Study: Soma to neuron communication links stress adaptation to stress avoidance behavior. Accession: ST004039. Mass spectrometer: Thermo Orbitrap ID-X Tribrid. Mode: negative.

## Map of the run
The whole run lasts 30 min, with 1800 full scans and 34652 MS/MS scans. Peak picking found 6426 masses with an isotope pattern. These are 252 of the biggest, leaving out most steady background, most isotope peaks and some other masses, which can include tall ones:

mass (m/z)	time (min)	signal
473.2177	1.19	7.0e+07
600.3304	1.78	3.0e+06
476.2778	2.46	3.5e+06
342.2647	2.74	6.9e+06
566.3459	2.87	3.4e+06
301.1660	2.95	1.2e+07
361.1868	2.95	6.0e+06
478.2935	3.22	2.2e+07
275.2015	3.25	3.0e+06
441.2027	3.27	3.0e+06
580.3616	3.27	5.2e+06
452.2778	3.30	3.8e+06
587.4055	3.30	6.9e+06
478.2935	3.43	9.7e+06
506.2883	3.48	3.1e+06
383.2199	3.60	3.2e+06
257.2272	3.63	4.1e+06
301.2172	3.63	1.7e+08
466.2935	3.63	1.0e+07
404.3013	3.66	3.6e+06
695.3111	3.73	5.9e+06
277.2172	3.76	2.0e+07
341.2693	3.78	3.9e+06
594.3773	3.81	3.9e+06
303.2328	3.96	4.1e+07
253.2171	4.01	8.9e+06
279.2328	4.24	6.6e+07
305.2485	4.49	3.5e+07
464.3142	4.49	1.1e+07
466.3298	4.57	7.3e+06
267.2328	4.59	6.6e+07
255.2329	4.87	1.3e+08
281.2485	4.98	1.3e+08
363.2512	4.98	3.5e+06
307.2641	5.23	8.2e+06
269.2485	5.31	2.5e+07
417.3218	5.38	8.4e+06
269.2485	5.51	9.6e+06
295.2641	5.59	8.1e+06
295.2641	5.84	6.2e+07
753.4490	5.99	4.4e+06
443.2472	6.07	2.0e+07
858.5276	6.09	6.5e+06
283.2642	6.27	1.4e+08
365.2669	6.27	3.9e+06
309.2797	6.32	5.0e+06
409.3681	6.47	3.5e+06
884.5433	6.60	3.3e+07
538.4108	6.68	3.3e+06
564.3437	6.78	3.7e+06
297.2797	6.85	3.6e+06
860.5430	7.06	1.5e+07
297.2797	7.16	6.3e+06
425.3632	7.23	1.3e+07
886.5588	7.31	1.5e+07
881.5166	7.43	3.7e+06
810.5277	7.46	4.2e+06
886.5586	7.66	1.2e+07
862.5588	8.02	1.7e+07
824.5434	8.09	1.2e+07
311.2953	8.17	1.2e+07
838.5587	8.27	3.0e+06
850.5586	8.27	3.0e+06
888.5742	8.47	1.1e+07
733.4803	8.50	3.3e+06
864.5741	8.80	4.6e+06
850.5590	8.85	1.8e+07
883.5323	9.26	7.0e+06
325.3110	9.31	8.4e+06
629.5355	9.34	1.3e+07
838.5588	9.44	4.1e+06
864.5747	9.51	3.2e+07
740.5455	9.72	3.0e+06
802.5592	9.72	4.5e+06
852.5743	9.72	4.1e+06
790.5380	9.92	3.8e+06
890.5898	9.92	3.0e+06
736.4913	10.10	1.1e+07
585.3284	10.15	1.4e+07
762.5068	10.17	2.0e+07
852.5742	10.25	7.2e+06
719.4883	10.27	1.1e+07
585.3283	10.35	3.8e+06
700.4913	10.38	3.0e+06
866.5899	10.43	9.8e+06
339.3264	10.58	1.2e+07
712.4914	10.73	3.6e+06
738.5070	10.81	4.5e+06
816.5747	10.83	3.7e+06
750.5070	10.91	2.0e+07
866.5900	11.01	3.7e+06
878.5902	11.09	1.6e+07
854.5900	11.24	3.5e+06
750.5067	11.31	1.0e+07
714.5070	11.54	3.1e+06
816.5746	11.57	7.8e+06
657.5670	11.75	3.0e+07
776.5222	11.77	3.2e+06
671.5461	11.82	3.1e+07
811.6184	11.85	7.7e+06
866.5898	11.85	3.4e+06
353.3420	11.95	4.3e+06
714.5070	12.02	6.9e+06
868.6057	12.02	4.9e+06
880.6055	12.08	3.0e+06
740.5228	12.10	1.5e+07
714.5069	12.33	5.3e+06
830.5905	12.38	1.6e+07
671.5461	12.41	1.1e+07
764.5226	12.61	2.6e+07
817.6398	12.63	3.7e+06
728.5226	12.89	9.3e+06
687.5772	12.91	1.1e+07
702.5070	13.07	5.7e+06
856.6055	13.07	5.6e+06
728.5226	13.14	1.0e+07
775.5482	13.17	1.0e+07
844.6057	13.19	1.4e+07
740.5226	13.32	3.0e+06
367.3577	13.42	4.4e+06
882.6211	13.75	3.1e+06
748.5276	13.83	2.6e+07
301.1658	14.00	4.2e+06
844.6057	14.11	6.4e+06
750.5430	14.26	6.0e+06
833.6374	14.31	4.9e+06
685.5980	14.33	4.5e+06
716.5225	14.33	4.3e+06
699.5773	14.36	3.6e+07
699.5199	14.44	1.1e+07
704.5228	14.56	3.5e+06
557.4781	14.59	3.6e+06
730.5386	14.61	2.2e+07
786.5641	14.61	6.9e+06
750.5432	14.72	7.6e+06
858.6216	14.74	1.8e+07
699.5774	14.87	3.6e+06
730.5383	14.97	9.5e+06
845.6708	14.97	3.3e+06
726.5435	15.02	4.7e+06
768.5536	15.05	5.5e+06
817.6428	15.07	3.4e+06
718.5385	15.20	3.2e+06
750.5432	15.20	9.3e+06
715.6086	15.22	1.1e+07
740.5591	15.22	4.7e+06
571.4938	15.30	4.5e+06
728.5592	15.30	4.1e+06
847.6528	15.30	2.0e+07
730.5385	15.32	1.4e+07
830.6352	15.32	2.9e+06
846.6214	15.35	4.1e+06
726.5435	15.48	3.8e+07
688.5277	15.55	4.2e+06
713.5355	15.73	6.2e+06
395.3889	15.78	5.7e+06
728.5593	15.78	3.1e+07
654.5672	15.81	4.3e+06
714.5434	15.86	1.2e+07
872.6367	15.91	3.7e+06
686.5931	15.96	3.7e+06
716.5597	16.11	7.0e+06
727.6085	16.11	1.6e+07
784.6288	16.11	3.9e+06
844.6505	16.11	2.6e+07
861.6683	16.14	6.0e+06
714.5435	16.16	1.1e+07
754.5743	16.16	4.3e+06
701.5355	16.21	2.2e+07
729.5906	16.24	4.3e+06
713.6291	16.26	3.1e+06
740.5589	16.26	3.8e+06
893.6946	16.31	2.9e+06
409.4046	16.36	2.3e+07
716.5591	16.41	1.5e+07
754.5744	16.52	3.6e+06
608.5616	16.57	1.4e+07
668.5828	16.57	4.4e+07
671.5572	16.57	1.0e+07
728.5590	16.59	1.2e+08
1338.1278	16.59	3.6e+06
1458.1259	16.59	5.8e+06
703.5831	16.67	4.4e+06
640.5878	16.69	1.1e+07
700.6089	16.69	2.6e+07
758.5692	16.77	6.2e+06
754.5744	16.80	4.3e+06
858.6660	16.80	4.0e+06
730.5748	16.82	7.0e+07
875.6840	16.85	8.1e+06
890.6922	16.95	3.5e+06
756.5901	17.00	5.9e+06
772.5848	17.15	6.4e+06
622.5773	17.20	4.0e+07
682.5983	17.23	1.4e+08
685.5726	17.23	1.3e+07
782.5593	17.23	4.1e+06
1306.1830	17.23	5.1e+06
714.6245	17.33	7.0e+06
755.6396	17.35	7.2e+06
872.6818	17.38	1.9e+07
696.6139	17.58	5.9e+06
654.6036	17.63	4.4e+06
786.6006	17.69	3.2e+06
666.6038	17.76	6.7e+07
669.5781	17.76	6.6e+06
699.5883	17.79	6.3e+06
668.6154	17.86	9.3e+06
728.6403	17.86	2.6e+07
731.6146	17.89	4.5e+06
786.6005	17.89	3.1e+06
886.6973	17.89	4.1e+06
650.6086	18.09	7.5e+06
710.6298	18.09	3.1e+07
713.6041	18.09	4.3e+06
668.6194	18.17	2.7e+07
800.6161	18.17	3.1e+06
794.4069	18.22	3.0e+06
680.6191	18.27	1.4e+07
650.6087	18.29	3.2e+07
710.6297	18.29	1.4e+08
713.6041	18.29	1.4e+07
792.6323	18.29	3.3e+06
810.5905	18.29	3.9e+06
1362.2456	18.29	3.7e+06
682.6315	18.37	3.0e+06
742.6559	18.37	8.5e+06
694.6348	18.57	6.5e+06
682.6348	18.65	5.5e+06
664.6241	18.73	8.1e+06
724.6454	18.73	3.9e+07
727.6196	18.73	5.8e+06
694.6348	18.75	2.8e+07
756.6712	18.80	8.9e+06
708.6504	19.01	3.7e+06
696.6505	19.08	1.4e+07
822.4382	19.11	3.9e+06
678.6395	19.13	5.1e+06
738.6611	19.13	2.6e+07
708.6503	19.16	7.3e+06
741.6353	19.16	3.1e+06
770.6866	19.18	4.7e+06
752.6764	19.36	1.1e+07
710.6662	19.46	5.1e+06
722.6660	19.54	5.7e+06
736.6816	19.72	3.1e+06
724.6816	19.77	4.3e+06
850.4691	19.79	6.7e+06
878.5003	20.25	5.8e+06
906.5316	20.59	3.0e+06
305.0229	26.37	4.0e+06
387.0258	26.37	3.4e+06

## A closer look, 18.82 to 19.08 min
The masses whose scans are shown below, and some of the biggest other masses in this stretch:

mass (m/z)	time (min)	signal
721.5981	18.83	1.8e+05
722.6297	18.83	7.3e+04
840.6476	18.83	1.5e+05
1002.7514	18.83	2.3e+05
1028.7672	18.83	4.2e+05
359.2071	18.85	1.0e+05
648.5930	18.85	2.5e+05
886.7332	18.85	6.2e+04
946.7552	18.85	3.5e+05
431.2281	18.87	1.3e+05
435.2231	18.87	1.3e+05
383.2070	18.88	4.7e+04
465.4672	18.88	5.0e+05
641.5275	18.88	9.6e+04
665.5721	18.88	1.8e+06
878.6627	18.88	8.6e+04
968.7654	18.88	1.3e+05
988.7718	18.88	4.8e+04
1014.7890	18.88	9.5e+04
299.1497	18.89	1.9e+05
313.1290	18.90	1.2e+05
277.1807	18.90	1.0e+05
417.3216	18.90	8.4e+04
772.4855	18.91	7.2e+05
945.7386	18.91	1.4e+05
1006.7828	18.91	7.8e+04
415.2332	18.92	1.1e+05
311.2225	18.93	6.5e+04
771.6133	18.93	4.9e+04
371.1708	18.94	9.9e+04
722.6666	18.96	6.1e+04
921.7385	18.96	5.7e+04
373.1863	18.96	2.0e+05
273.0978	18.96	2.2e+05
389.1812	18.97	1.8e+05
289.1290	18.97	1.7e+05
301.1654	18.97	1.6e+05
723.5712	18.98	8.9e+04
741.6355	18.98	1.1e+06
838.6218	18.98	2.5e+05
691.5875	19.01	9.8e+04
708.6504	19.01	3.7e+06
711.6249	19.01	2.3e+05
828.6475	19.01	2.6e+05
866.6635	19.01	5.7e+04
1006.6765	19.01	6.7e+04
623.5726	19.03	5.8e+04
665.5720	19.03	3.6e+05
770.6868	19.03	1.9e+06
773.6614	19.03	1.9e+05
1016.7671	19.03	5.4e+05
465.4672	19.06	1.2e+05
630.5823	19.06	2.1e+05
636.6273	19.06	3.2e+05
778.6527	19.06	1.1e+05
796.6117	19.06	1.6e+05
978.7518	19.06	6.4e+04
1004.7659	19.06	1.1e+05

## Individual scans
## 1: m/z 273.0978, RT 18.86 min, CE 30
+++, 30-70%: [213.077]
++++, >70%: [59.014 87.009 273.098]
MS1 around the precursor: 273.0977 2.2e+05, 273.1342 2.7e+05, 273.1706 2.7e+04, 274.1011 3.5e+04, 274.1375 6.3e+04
The ion is C12H17O7-.
Peak formulas, by exact mass: 273.098 precursor | 213.077 C10H13O5- (loss of C2H4O2) | 87.009 C3H3O3- | 59.014 C2H3O2-

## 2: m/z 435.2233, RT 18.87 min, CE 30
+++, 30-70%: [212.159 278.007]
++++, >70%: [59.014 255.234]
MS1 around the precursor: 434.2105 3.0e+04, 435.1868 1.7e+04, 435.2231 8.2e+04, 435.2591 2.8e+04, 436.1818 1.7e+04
The ion is C20H35O10-. Another ion of the same compound would help confirm this.
Peak formulas, by exact mass: 255.234 C16H31O2- | 59.014 C2H3O2-

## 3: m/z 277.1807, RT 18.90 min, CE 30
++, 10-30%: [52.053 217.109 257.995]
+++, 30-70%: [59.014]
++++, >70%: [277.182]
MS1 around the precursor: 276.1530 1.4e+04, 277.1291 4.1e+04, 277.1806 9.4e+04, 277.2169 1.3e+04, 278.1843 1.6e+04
The ion is C17H25O3-.
Peak formulas, by exact mass: 277.182 precursor | 59.014 C2H3O2-

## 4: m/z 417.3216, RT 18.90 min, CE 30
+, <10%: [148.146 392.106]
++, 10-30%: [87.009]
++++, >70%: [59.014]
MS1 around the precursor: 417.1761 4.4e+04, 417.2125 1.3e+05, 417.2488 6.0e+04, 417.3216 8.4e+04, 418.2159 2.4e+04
The ion is C23H45O6-.
Peak formulas, by exact mass: 87.009 C3H3O3- | 59.014 C2H3O2-

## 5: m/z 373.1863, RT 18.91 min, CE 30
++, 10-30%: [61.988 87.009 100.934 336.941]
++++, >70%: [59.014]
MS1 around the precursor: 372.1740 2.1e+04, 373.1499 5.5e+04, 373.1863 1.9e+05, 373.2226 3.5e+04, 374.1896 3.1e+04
The ion is C18H29O8-.
Peak formulas, by exact mass: 87.009 C3H3O3- | 59.014 C2H3O2-

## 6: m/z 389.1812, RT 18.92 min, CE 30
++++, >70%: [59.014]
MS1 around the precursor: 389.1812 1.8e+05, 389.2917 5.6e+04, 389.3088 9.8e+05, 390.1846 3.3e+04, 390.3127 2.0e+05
The ion is C18H29O9-.
Peak formulas, by exact mass: 59.014 C2H3O2-

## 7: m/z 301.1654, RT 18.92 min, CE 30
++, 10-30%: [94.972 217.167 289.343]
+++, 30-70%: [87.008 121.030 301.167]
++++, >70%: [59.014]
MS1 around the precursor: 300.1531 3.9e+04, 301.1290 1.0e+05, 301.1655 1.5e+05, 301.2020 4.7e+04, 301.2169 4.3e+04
The ion is C15H25O6-.
Peak formulas, by exact mass: 301.167 precursor | 121.030 C7H5O2- | 87.008 C3H3O3- | 59.014 C2H3O2-

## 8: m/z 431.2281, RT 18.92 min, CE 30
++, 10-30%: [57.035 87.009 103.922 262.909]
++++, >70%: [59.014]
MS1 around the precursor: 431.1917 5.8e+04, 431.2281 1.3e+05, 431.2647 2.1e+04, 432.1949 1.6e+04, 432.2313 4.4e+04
The ion is C21H35O9-.
Peak formulas, by exact mass: 87.009 C3H3O3- | 59.014 C2H3O2- | 57.035 C3H5O-

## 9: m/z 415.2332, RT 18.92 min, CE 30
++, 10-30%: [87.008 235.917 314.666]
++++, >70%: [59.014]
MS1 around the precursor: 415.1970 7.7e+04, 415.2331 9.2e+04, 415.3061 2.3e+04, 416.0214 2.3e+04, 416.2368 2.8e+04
The ion is C21H35O8-.
Peak formulas, by exact mass: 87.008 C3H3O3- | 59.014 C2H3O2-

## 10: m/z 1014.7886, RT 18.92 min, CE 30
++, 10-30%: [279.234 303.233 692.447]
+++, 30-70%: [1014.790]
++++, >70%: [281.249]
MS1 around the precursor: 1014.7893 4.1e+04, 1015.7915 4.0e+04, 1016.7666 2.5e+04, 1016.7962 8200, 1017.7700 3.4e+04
Likely formula C61H110NO8P ([M-H]-, ion C61H109NO8P-). Class: Glycerophospholipids.
Peak formulas, by exact mass: 1014.790 precursor | 303.233 C20H31O2- | 281.249 C18H33O2-
Chance of each structure for C61H110NO8P [M-H]-: CCCCCC=CCC=CCC=CCC=CCCCC(=O)NCCOP(=O)(O)OCC(COC=CCCCCCCCCCCCCCCCC)OC(=O)CCCCCCCC=CCCCCCCCC (0.25) | not listed (0.75)

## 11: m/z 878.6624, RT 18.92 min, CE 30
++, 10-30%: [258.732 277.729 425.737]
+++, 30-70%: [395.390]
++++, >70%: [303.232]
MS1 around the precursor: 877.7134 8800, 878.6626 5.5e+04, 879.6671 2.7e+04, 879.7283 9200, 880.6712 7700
Best ion formula, uncertain: C51H93NO8P-.
Peak formulas, by exact mass: 395.390 C26H51O2- | 303.232 C20H31O2-

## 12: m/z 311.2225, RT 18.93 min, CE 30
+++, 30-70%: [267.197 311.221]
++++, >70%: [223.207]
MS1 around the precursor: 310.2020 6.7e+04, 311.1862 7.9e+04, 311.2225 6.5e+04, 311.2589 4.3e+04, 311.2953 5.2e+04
The ion is C18H31O4-.
Peak formulas, by exact mass: 311.221 precursor | 267.197 C16H27O3- (loss of C2H4O) | 223.207 C15H27O- (loss of C3H4O3)

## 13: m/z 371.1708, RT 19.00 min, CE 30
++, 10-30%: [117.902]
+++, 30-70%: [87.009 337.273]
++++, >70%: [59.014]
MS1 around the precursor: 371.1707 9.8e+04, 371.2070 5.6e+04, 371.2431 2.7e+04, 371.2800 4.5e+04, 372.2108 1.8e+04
Best ion formula, uncertain: C18H27O8-. The spectrum may be mixed.
Peak formulas, by exact mass: 87.009 C3H3O3- | 59.014 C2H3O2-

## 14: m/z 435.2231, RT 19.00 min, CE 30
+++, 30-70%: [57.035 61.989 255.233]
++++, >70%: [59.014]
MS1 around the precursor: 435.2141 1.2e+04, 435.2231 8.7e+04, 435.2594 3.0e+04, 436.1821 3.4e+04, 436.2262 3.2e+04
Best ion formula, uncertain: C20H35O10-. A better scan would help confirm this.
Peak formulas, by exact mass: 255.233 C16H31O2- | 59.014 C2H3O2- | 57.035 C3H5O-

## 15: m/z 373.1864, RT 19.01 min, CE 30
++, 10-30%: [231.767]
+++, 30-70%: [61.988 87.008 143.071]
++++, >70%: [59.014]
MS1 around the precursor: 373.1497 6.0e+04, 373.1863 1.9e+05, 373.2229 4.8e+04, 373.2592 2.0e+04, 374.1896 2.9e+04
Best ion formula, uncertain: C18H29O8-.
Peak formulas, by exact mass: 143.071 C7H11O3- | 87.008 C3H3O3- | 59.014 C2H3O2-

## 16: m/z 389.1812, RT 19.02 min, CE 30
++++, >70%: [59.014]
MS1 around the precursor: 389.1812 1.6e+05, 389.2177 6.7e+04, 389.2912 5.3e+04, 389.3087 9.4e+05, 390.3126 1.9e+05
Best ion formula, uncertain: C18H29O9-. The spectrum may be mixed.
Peak formulas, by exact mass: 59.014 C2H3O2-

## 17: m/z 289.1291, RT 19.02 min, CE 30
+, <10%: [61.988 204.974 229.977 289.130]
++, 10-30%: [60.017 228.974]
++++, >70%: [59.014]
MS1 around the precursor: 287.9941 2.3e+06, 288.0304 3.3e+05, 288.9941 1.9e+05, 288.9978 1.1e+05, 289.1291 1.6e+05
Best ion formula, uncertain: C13H21O7-. A better scan would help confirm this. The spectrum may be mixed.
Peak formulas, by exact mass: 289.130 precursor | 59.014 C2H3O2-

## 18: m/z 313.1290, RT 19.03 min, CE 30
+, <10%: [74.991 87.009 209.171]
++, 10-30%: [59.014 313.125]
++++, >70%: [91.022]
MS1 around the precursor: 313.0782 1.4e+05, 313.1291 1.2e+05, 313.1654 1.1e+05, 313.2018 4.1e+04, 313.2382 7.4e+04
Best ion formula, uncertain: C15H21O7-. Another ion of the same compound would help confirm this. Some main peaks are unassigned, so the spectrum may be mixed. The spectrum may be mixed.

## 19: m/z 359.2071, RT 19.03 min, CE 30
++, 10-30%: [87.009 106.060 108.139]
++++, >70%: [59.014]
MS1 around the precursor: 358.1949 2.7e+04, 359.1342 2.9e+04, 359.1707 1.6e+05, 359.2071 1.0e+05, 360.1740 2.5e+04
Best ion formula, uncertain: C18H31O7-. The spectrum may be mixed.
Peak formulas, by exact mass: 87.009 C3H3O3- | 59.014 C2H3O2-

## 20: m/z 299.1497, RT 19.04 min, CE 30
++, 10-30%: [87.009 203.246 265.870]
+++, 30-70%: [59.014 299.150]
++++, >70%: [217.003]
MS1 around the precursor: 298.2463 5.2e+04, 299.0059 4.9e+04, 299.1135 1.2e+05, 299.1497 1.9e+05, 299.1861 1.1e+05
The ion is C15H23O6-. Another ion of the same compound would help confirm this. The spectrum may be mixed.

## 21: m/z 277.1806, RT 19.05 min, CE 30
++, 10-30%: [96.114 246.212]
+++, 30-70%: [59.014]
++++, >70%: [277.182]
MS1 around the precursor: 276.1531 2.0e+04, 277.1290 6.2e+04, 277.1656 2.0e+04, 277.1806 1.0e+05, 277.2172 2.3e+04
Best ion formula, uncertain: C17H25O3-. The spectrum may be mixed.
Peak formulas, by exact mass: 277.182 precursor | 59.014 C2H3O2-

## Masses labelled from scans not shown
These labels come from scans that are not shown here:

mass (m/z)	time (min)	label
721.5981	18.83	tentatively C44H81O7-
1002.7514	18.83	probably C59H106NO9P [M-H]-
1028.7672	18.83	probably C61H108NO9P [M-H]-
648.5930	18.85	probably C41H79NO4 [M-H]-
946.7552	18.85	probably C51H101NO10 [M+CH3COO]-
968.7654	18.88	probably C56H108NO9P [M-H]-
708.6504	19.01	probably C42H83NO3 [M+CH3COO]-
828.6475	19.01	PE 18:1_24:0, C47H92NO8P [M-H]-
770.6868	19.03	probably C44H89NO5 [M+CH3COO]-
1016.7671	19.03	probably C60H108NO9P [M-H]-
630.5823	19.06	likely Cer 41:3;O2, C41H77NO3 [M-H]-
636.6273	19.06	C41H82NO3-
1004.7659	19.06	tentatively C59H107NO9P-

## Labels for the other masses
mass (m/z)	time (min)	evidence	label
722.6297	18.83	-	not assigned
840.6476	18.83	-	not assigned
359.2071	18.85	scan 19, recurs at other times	tentatively C18H31O7- (the spectrum may be mixed) (perhaps background, or a peak's tail)
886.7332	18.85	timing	probably [M-H]- of the molecule that gives 946.7552 (C51H101NO10)
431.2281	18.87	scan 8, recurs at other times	C21H35O9- (perhaps background, or a peak's tail)
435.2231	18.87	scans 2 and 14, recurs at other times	probably C20H35O10- (perhaps background, or a peak's tail)
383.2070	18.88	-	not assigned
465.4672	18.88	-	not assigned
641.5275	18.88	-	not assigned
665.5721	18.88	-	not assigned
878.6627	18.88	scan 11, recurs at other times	tentatively C51H93NO8P- (perhaps background, or a peak's tail)
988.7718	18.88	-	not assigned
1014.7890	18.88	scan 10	probably C61H110NO8P [M-H]-
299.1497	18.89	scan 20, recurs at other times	probably C15H23O6- (the spectrum may be mixed) (perhaps background, or a peak's tail)
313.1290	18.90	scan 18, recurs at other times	tentatively C15H21O7- (the spectrum may be mixed) (perhaps background, or a peak's tail)
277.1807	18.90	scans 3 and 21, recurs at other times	C17H25O3- (perhaps background, or a peak's tail)
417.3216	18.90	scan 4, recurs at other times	C23H45O6- (perhaps background, or a peak's tail)
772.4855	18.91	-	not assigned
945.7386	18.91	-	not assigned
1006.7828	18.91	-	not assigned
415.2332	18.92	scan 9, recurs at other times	C21H35O8- (perhaps background, or a peak's tail)
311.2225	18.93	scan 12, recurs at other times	C18H31O4- (perhaps background, or a peak's tail)
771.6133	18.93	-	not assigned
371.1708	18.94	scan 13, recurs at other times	tentatively C18H27O8- (the spectrum may be mixed) (perhaps background, or a peak's tail)
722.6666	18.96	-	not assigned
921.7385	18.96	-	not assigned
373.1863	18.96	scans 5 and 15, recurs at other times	C18H29O8- (perhaps background, or a peak's tail)
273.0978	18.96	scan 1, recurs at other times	C12H17O7- (perhaps background, or a peak's tail)
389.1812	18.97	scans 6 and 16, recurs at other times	C18H29O9- (perhaps background, or a peak's tail)
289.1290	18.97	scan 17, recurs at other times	tentatively C13H21O7- (the spectrum may be mixed) (perhaps background, or a peak's tail)
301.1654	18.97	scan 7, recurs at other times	C15H25O6- (perhaps background, or a peak's tail)
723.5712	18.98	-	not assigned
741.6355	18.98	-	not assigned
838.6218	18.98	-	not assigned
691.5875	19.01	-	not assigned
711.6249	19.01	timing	probably [M+NO3]- of the molecule that gives 708.6504 (C42H83NO3)
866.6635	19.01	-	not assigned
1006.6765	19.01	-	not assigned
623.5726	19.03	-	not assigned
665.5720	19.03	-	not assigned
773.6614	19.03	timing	probably [M+NO3]- of the molecule that gives 770.6868 (C44H89NO5)
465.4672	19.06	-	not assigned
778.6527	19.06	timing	probably [M-H+HCOONa]- of the molecule that gives 770.6868 (C44H89NO5)
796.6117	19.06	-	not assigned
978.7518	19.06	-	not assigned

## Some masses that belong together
- At 18.85 min, 2 masses probably come from one molecule, C51H101NO10: 946.7552 [M+CH3COO]- and 886.7332 [M-H]-.
- At 19.01 min, 2 masses probably come from one molecule, C42H83NO3: 708.6504 [M+CH3COO]- and 711.6249 [M+NO3]-.
- At 19.03 min, 3 masses probably come from one molecule, C44H89NO5: 770.6868 [M+CH3COO]-, 773.6614 [M+NO3]- and 778.6527 [M-H+HCOONa]-.